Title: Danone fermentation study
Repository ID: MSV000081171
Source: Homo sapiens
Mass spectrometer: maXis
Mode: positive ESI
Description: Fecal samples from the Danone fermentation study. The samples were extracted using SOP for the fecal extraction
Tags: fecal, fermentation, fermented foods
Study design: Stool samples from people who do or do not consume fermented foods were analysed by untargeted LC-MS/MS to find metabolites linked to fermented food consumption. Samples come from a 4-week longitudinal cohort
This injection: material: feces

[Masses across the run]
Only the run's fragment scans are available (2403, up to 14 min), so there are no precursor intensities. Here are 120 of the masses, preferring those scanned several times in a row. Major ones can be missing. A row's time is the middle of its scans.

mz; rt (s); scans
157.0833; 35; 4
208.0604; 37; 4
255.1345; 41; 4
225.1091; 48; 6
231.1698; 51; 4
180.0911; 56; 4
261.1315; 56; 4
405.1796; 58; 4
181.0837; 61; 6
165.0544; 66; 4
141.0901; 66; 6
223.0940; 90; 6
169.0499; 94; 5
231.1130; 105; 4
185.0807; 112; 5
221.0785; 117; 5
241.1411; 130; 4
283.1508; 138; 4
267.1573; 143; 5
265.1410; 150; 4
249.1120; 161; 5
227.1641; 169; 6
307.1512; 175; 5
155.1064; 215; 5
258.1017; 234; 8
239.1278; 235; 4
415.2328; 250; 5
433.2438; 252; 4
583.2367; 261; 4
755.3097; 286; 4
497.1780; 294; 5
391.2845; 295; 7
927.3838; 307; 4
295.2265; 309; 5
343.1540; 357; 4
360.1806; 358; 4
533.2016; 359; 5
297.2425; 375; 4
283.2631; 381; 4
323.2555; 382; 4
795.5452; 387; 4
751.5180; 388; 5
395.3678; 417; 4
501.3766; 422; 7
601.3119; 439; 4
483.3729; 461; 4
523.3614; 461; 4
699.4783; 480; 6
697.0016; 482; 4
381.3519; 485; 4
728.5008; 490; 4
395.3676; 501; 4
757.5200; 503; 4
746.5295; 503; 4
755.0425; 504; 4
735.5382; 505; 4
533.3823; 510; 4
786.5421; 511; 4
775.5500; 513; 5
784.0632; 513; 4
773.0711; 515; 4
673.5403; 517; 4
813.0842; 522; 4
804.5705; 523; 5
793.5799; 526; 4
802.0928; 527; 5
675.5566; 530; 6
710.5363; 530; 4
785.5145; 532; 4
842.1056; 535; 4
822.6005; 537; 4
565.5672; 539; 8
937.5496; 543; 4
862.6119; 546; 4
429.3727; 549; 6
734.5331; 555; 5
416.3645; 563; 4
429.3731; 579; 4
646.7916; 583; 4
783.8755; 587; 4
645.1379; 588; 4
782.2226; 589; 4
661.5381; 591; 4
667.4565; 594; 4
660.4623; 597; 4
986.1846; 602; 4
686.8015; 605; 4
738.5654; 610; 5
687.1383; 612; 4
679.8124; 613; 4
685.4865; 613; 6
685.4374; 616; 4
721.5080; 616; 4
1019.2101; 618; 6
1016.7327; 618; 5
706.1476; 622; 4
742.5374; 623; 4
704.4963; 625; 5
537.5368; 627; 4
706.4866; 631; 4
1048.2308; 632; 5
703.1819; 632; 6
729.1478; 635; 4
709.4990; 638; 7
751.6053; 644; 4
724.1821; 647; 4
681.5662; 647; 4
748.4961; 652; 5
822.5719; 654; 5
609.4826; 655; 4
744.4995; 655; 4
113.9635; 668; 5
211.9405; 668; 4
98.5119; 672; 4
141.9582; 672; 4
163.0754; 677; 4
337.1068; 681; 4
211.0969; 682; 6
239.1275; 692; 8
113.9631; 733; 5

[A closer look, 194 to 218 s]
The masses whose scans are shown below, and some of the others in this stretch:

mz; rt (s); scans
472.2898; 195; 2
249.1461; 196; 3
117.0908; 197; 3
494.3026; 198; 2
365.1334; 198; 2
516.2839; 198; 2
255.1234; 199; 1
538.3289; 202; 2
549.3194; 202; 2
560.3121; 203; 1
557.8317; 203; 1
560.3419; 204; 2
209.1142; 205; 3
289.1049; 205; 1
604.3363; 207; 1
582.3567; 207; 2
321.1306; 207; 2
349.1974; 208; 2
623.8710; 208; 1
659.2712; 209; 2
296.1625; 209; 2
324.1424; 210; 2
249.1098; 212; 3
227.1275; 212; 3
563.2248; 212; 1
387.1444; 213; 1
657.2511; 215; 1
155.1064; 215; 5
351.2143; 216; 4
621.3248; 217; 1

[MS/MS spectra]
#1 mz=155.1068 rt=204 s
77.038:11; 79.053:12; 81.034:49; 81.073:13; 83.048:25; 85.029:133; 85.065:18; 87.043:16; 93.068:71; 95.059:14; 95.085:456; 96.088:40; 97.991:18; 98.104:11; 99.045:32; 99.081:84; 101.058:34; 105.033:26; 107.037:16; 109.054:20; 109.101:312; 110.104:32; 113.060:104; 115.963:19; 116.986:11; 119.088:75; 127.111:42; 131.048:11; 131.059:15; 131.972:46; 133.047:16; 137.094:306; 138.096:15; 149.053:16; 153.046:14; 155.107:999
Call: Likely formula C9H14O2 ([M+H]+, ion C9H15O2+). Estimated probability 0.89.
Annotated peaks:
- m/z 155.107 C9H15O2+ (precursor)
- m/z 127.111 C8H15O+ loss of CO
- m/z 113.060 C6H9O2+ loss of C3H6
- m/z 109.101 C8H13+ loss of CH2O2
- m/z 99.081 C6H11O+ loss of C3H4O
- m/z 95.085 C7H11+ loss of C2H4O2
- m/z 85.065 C5H9O+ loss of C4H6O
- m/z 85.029 C4H5O2+ loss of C5H10
- m/z 83.048 C5H7O+ loss of C4H8O
- m/z 81.034 C5H5O+ loss of C4H10O
Candidates for C9H14O2 [M+H]+, with the chance of each:
- 5-pent-1-enyloxolan-2-one, CCCC=CC1CCC(=O)O1, p=14%
- 5-(3-methylbut-1-enyl)oxolan-2-one, CC(C)C=CC1CCC(=O)O1, p=4%
- not listed, p=82%

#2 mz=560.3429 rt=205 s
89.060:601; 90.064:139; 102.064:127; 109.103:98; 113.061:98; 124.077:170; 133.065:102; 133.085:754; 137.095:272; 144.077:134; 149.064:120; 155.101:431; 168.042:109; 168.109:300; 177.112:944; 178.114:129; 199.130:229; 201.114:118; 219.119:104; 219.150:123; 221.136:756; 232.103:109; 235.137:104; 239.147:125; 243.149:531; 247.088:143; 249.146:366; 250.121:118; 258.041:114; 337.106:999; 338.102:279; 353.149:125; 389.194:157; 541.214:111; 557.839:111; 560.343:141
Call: Tentative composition C28H50NO10+. This scan alone may not settle the call.

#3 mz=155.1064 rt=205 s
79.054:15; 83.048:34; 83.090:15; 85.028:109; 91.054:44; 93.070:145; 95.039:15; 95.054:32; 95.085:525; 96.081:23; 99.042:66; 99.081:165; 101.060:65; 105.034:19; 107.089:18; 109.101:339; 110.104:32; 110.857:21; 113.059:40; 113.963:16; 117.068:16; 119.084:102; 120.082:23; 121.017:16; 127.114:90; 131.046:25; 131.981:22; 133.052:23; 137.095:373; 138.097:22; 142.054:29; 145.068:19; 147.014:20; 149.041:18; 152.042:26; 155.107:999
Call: Likely formula C9H14O2 ([M+H]+, ion C9H15O2+). Estimated probability 0.89.
Annotated peaks:
- m/z 155.107 C9H15O2+ (precursor)
- m/z 137.095 C9H13O+ loss of H2O
- m/z 113.059 C6H9O2+ loss of C3H6
- m/z 109.101 C8H13+ loss of CH2O2
- m/z 101.060 C5H9O2+ loss of C4H6
- m/z 99.081 C6H11O+ loss of C3H4O
- m/z 95.085 C7H11+ loss of C2H4O2
- m/z 93.070 C7H9+ loss of C2H6O2
- m/z 91.054 C7H7+
- m/z 85.028 C4H5O2+ loss of C5H10
- m/z 83.048 C5H7O+ loss of C4H8O
Candidates for C9H14O2 [M+H]+, with the chance of each:
- 5-pent-1-enyloxolan-2-one, CCCC=CC1CCC(=O)O1, p=14%
- 5-(3-methylbut-1-enyl)oxolan-2-one, CC(C)C=CC1CCC(=O)O1, p=4%
- not listed, p=82%

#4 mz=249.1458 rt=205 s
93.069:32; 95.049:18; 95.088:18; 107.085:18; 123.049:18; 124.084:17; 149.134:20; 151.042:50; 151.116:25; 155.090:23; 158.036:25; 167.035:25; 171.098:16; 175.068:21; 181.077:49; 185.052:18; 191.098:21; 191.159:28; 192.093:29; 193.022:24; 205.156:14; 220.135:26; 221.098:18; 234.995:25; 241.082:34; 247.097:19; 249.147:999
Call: Tentative composition C13H22NaO3+. Another ion of the same compound would help confirm this.

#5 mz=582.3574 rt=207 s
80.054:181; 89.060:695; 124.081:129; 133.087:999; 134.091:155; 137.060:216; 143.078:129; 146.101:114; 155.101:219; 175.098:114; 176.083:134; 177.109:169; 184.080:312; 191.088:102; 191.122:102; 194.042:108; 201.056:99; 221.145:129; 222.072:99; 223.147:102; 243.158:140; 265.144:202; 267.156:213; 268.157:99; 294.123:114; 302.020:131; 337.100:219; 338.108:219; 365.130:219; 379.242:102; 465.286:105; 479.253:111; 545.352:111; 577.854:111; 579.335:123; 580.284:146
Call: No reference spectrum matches. Formula: undetermined. By mass alone: 137.060 C8H9O2+, 133.087 C6H13O3+, 89.060 C4H9O2+. Commonly read as 133.087 (polyethylene glycol unit), 89.060 (polyethylene glycol unit), though other structures fit.

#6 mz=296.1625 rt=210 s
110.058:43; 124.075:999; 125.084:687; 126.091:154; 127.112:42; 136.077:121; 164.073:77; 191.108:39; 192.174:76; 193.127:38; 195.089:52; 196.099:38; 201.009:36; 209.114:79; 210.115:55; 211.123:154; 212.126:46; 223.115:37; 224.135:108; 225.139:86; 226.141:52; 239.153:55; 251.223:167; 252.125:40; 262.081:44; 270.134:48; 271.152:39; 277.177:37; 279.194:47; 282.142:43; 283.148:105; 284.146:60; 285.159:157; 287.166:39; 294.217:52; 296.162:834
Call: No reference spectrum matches. Tentative formulas, best first: C12H27NO5P+, score 0.09. By mass alone: 126.091 C7H12NO+.

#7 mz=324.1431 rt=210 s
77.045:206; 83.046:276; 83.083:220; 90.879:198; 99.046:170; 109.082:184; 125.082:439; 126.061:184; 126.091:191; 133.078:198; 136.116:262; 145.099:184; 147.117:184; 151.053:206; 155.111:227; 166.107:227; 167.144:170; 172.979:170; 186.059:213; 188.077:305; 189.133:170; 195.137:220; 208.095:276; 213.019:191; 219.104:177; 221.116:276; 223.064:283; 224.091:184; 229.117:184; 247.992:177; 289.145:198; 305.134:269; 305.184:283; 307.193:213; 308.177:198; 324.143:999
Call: Tentative composition C16H22NO6+. The call may need more than this one scan.

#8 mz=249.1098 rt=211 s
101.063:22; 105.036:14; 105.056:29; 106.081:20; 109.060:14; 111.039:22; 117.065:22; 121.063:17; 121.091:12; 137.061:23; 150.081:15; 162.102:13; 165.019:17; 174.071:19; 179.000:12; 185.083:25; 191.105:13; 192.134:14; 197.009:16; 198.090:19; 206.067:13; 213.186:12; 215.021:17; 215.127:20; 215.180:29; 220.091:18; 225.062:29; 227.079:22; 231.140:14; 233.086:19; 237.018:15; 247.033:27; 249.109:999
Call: Tentative composition C12H18NaO4+. This scan alone may not settle the call.

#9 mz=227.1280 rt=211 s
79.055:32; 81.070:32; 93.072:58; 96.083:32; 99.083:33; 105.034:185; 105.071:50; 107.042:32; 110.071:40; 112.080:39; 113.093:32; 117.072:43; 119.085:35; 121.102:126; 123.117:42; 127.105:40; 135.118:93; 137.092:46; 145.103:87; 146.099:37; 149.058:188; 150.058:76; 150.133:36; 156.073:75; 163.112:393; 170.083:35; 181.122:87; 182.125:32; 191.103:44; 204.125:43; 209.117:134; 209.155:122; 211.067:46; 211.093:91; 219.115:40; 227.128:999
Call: Ion formula C12H19O4+; adduct and structure open.

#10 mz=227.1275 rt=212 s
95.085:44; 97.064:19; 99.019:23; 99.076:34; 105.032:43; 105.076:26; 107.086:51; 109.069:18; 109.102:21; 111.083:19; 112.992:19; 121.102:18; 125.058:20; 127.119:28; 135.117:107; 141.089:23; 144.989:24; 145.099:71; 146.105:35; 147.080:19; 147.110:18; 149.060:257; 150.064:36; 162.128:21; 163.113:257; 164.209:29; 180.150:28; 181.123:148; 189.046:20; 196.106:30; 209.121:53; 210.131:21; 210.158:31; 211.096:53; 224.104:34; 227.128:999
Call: Ion formula C12H19O4+; adduct and structure open.

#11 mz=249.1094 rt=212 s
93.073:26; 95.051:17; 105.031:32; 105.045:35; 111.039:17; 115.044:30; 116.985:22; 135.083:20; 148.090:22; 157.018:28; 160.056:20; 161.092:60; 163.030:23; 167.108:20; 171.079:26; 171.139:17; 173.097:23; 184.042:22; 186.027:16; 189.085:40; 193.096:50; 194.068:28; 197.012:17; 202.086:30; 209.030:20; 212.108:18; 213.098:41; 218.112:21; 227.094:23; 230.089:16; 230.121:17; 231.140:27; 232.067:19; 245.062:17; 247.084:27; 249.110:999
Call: Tentative composition C12H18NaO4+. This scan alone may not settle the call.

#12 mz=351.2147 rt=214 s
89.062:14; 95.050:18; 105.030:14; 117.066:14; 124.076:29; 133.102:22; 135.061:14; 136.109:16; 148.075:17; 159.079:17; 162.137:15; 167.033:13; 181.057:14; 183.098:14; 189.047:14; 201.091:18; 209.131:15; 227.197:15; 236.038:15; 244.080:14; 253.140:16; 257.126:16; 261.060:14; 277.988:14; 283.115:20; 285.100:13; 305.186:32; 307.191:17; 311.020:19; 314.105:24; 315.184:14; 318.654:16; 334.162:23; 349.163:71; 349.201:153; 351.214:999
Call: Tentative composition C18H32NaO5+. This scan alone may not settle the call.

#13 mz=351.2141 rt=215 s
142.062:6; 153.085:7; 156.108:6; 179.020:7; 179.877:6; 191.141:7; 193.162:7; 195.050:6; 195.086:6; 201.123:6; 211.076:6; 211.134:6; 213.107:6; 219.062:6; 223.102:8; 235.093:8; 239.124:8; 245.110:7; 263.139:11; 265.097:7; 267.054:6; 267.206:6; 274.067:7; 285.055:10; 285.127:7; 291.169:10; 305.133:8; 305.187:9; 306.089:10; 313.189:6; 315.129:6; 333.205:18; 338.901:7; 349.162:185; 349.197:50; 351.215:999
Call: Tentative composition C18H32NaO5+. This scan alone may not settle the call.

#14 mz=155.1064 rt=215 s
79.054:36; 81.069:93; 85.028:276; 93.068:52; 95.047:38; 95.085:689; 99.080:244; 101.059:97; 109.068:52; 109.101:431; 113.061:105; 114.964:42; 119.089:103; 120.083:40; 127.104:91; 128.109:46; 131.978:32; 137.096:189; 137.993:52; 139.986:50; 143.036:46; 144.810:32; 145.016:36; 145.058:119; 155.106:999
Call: Likely formula C9H14O2 ([M+H]+, ion C9H15O2+). This scan alone may not settle the call. Estimated probability 0.91.
Annotated peaks:
- m/z 155.106 C9H15O2+ (precursor)
- m/z 137.096 C9H13O+ loss of H2O
- m/z 109.101 C8H13+ loss of CH2O2
- m/z 101.059 C5H9O2+ loss of C4H6
- m/z 99.080 C6H11O+ loss of C3H4O
- m/z 95.085 C7H11+ loss of C2H4O2
- m/z 85.028 C4H5O2+ loss of C5H10
- m/z 79.054 C6H7+ loss of C3H8O2

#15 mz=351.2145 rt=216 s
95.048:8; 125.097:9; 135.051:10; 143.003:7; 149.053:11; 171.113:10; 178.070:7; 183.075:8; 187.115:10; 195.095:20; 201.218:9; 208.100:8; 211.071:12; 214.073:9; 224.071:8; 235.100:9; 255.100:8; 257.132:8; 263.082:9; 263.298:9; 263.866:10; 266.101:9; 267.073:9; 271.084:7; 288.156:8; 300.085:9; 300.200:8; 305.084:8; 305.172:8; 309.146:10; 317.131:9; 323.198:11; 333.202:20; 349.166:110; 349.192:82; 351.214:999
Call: Tentative composition C18H32NaO5+. This scan alone may not settle the call.

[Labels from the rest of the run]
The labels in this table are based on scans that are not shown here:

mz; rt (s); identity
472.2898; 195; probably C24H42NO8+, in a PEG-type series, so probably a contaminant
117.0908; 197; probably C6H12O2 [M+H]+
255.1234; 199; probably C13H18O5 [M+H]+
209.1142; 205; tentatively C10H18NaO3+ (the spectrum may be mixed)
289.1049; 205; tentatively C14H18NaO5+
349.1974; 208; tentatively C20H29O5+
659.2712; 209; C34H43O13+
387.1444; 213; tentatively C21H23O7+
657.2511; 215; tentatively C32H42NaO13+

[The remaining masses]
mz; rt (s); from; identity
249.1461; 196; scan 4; tentatively C13H22NaO3+
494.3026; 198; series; probably a PEG-type polymer or detergent, in a series 44.026 Da apart in neutral mass
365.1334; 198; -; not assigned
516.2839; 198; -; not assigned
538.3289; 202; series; probably a PEG-type polymer or detergent, in a series 44.026 Da apart in neutral mass
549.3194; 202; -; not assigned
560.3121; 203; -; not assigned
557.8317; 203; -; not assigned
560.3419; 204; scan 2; tentatively C28H50NO10+, in a PEG-type series, so probably a contaminant
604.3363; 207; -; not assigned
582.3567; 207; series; probably a PEG-type polymer or detergent, in a series 44.026 Da apart in neutral mass
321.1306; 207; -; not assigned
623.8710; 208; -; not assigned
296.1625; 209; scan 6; not assigned
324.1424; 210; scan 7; tentatively C16H22NO6+
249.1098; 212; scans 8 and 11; tentatively C12H18NaO4+
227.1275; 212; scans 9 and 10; probably C12H19O4+
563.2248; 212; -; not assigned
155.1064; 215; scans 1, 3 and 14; probably C9H14O2 [M+H]+
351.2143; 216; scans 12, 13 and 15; tentatively C18H32NaO5+
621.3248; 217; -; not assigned